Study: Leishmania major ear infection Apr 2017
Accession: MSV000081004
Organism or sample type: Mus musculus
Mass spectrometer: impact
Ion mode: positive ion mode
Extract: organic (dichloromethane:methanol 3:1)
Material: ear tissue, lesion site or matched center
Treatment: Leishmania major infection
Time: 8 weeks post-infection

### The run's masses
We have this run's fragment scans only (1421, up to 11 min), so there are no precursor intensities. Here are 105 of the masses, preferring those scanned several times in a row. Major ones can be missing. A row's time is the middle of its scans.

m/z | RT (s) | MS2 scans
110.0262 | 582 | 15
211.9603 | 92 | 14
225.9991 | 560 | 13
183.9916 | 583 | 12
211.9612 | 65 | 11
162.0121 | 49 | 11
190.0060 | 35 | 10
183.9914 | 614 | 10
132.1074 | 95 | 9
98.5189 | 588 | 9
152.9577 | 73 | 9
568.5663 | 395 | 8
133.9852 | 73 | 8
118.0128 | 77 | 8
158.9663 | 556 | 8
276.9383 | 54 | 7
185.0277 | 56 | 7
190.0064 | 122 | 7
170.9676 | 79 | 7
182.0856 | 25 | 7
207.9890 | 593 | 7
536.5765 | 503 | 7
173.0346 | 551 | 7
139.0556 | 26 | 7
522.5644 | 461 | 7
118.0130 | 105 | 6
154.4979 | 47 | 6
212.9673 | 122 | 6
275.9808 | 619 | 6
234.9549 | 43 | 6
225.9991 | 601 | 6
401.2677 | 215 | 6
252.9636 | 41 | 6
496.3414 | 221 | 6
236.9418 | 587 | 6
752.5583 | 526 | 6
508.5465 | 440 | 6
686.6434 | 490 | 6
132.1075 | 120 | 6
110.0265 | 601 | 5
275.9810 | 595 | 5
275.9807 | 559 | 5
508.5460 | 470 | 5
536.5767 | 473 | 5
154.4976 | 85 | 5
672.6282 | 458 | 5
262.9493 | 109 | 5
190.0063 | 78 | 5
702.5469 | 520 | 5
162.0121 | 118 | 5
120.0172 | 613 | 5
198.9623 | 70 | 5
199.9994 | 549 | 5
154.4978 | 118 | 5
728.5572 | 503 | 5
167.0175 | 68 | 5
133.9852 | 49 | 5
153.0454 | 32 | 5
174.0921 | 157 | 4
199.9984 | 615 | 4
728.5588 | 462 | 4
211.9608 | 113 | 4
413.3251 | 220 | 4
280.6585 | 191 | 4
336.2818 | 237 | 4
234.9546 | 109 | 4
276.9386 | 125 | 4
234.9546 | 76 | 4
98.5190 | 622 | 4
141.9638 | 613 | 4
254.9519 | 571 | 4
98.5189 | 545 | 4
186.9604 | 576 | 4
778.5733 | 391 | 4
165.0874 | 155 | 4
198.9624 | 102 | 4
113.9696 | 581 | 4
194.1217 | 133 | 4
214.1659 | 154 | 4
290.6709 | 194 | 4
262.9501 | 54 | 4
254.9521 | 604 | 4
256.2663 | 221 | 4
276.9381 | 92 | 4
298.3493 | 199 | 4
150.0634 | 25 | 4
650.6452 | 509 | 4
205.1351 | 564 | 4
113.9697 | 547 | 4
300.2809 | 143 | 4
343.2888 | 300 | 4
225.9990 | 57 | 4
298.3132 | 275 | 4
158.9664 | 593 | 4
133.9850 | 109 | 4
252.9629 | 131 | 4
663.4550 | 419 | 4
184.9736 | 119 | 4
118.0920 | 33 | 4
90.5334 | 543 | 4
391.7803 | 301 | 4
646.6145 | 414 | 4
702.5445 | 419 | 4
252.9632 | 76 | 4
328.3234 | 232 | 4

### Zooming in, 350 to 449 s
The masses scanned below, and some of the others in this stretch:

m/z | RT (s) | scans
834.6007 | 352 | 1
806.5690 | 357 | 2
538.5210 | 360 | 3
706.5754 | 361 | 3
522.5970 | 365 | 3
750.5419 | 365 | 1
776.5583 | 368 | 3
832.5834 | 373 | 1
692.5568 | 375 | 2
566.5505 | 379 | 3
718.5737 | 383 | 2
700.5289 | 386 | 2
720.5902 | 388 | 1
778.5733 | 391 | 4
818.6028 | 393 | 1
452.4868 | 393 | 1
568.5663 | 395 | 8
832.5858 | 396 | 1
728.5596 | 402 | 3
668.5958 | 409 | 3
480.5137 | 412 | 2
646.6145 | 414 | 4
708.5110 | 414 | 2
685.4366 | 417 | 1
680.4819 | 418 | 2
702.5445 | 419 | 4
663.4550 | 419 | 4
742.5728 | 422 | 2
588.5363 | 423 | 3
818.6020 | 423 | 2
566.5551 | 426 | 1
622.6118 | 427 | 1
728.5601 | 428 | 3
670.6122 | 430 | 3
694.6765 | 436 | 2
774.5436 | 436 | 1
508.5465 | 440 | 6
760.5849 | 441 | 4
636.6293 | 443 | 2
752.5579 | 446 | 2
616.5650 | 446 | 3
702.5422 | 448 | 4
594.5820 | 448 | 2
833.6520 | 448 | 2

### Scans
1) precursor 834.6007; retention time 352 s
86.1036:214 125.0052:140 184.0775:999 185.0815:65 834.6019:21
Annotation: [M+H]+ of PC 40:6, C48H84NO8P.
Peaks: 184.0775 = C12H10NO+; 834.6019 = C48H85NO8P+ (precursor)

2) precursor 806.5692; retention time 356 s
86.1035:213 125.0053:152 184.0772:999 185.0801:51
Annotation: [M+H]+ of PC 38:6, C46H80NO8P.
Peaks: 184.0772 = C12H10NO+

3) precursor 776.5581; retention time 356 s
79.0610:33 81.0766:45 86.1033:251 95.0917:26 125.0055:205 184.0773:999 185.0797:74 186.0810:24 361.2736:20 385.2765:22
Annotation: Ion formula probably C45H79NO7P+.
Peaks: 184.0773 = C12H10NO+

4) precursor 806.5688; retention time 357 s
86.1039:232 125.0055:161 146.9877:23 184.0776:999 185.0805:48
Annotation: C46H81NO8P+; most likely C46H80NO8P as [M+H]+. No structure assigned. Likely class: Glycerophospholipids.
Peaks: 184.0776 = C12H10NO+

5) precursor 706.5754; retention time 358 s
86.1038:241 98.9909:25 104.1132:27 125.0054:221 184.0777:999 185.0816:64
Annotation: [M+H]+ of PC O-31:0, C39H80NO7P.
Peaks: 184.0777 = C12H10NO+

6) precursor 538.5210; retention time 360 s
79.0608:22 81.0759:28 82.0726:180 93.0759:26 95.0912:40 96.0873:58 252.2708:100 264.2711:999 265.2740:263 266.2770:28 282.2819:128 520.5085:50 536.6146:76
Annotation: Cer 18:1;O2/16:0, C34H67NO3, [M+H]+; ceramide by its class-specific fragments. Double-bond positions are not determined.
Peaks: 252.2708 = C17H34N+; 264.2711 = C18H34N+; 282.2819 = C18H36NO+; 520.5085 = C34H66NO2+ loss of H2O

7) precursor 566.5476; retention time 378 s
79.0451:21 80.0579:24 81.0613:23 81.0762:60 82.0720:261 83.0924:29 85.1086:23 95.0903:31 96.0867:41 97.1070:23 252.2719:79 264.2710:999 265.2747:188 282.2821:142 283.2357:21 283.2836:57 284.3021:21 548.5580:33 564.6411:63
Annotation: Cer 18:1;O2/18:0, C36H71NO3, [M+H]+; ceramide by its class-specific fragments. Double-bond positions are not determined.
Peaks: 252.2719 = C17H34N+; 264.2710 = C18H34N+; 282.2821 = C18H36NO+

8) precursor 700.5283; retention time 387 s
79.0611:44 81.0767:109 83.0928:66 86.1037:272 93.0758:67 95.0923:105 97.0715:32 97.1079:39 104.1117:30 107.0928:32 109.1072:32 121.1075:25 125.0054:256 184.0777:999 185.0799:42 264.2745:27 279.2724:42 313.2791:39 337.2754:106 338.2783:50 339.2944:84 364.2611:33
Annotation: Ion formula probably C39H75NO7P+. Likely class: Glycerophospholipids.
Peaks: 184.0777 = C12H10NO+; 337.2754 = C21H37O3+

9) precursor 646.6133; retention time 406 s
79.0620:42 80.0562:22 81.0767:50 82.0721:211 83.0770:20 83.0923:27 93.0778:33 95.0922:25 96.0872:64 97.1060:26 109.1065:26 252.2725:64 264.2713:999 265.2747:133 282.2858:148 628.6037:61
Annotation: C42H80NO3+; most likely C42H79NO3 as [M+H]+. No structure assigned. A better scan would help confirm this.
Peaks: 264.2713 = C18H34N+; 628.6037 = C42H78NO2+ loss of H2O

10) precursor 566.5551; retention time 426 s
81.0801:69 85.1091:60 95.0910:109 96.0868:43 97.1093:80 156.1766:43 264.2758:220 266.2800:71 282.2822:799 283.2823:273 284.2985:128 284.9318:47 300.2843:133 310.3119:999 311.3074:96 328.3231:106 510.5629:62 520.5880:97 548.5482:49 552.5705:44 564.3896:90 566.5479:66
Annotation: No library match. Formula candidates: C36H72NO3+ 0.67. If right, neutral C36H71NO3, [M+H]+. Under C36H72NO3+: fragment formulas: 510.5629 C34H72NO+, 328.3231 C20H42NO2+, 310.3119 C20H40NO+, 284.2985 C18H38NO+, 282.2822 C18H36NO+, 156.1766 C10H22N+.

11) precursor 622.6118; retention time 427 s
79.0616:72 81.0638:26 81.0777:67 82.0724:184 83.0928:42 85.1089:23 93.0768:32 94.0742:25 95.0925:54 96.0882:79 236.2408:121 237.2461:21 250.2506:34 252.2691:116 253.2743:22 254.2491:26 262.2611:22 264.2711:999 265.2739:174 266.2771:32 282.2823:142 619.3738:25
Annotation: The fragments point to ceramide: Cer 18:1;O2/22:0, C40H79NO3, [M+H]+. Double-bond positions are not determined.
Peaks: 252.2691 = C17H34N+; 264.2711 = C18H34N+; 282.2823 = C18H36NO+

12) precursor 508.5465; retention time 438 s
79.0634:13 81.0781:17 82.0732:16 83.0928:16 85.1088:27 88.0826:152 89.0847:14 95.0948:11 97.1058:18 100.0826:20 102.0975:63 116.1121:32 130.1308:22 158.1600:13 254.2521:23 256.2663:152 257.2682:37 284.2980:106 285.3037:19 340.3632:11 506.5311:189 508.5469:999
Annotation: Ion formula probably C34H70NO+. A better scan would help confirm this.

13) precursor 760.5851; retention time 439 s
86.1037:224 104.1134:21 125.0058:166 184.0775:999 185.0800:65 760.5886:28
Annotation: Likely the lipid PC 34:1 (C42H82NO8P, [M+H]+). A better scan would help confirm this.
Peaks: 184.0775 = C12H10NO+; 760.5886 = C42H83NO8P+ (precursor)

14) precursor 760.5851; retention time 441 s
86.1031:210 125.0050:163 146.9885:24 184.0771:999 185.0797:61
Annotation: Likely the lipid PC 34:1 (C42H82NO8P, [M+H]+). A better scan would help confirm this.
Peaks: 184.0771 = C12H10NO+

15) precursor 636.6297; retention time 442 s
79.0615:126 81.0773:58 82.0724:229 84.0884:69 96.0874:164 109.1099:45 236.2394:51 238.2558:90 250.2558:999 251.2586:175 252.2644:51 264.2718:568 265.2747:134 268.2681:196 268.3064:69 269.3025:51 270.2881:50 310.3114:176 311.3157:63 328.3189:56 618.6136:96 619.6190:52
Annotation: C41H82NO3+; most likely C41H81NO3 as [M+H]+. No structure assigned.
Peaks: 236.2394 = C16H30N+; 238.2558 = C16H32N+; 250.2558 = C17H32N+; 264.2718 = C18H34N+; 310.3114 = C20H40NO+

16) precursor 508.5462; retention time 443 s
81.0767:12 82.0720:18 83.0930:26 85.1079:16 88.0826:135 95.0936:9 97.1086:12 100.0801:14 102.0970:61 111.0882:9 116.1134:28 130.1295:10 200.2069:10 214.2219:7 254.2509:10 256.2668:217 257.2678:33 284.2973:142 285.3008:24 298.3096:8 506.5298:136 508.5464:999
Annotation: C34H70NO+; most likely C34H69NO as [M+H]+. No structure assigned.

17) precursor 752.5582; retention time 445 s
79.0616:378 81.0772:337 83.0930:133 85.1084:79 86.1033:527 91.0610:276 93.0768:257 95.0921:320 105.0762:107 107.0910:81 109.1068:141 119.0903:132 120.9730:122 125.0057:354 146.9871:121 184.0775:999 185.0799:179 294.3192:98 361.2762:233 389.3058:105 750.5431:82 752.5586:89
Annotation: Ion formula probably C43H79NO7P+.

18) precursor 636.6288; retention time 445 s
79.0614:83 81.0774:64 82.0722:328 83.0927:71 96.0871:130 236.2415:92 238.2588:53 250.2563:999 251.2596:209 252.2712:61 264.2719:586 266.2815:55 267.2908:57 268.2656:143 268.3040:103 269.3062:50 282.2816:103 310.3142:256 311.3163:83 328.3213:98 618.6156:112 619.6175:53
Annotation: Lipid: Cer 41:1;O2 (C41H81NO3, [M+H]+).
Peaks: 250.2563 = C17H32N+; 252.2712 = C17H34N+; 264.2719 = C18H34N+; 268.2656 = C17H34NO+; 282.2816 = C18H36NO+; 310.3142 = C20H40NO+; 328.3213 = C20H42NO2+

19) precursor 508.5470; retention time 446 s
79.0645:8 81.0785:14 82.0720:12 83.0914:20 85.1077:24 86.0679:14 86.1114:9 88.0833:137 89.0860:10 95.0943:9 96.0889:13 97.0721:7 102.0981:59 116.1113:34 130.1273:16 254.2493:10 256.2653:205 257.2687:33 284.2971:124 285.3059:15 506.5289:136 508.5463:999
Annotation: C34H70NO+; most likely C34H69NO as [M+H]+. No structure assigned.

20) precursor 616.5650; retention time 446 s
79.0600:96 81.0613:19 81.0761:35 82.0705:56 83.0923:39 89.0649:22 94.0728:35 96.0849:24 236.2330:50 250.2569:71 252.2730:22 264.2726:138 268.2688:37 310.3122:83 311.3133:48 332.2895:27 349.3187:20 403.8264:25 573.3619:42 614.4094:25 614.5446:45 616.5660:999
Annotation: Ion formula C38H75NNaO3+; adduct and structure open. This ion alone may not settle the call.

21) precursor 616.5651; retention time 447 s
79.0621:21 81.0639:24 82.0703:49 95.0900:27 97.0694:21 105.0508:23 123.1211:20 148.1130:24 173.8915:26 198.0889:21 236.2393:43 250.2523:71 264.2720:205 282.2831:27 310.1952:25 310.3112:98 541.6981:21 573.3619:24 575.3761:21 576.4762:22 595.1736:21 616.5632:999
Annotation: C38H75NNaO3+; most likely C38H75NO3 as [M+Na]+. No structure assigned. Likely class: Fatty Acyls. This ion alone may not settle the call.
Peaks: 148.1130 = C10H14N+; 236.2393 = C16H30N+; 264.2720 = C18H34N+; 310.3112 = C20H40NO+; 616.5632 = C38H75NNaO3+ (precursor)

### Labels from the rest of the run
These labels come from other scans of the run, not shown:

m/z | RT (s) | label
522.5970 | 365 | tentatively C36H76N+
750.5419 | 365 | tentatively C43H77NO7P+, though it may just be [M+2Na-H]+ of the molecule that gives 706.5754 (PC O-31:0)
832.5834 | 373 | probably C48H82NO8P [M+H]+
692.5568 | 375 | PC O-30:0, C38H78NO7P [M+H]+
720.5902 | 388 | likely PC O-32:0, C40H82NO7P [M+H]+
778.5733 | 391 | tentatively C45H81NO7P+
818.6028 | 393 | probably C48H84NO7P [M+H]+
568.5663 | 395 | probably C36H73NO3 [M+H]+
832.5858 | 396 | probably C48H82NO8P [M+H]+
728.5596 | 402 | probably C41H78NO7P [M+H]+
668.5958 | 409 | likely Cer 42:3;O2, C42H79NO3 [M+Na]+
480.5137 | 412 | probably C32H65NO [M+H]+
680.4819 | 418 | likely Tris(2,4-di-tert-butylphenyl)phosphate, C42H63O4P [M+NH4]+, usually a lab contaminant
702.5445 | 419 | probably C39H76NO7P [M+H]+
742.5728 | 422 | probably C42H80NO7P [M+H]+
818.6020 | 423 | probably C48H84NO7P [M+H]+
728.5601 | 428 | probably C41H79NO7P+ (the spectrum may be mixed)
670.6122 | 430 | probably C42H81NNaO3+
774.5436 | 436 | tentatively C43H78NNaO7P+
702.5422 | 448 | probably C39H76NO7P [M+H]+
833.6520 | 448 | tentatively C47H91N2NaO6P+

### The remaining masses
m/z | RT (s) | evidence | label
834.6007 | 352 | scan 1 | PC 40:6, C48H84NO8P [M+H]+
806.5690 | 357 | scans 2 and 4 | PC 38:6, C46H80NO8P [M+H]+
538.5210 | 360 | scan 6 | Cer 18:1;O2/16:0, C34H67NO3 [M+H]+
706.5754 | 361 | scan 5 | PC O-31:0, C39H80NO7P [M+H]+
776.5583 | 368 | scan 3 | tentatively C45H79NO7P+
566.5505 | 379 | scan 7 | Cer 18:1;O2/18:0, C36H71NO3 [M+H]+
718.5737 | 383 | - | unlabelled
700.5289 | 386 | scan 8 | tentatively C39H75NO7P+
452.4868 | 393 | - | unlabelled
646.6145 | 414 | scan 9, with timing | probably [M+H]+ of the molecule that gives 668.5958 (likely Cer 42:3;O2)
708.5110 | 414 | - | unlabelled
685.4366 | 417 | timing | probably [M+Na]+ of the molecule that gives 680.4819 (likely Tris(2,4-di-tert-butylphenyl)phosphate), usually a lab contaminant
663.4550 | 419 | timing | probably [M+H]+ of the molecule that gives 680.4819 (likely Tris(2,4-di-tert-butylphenyl)phosphate), usually a lab contaminant
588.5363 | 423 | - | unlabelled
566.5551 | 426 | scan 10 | unlabelled
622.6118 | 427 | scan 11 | Cer 18:1;O2/22:0, C40H79NO3 [M+H]+
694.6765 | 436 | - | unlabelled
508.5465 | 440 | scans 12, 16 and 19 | probably C34H69NO [M+H]+
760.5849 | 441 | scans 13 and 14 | likely PC 34:1, C42H82NO8P [M+H]+
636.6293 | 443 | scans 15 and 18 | Cer 41:1;O2, C41H81NO3 [M+H]+
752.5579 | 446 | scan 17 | tentatively C43H79NO7P+
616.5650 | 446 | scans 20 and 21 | probably C38H75NO3 [M+Na]+
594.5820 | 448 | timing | probably [M+H]+ of the molecule that gives 616.5650 (C38H75NO3)

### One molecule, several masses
- At 409 s, 2 masses probably come from one molecule, likely Cer 42:3;O2 (C42H79NO3): 668.5958 [M+Na]+ and 646.6145 [M+H]+.
- At 418 s, 3 masses probably come from one molecule, likely Tris(2,4-di-tert-butylphenyl)phosphate (C42H63O4P), usually a lab contaminant: 680.4819 [M+NH4]+, 663.4550 [M+H]+ and 685.4366 [M+Na]+.
- At 446 s, 2 masses probably come from one molecule, C38H75NO3: 616.5650 [M+Na]+ and 594.5820 [M+H]+.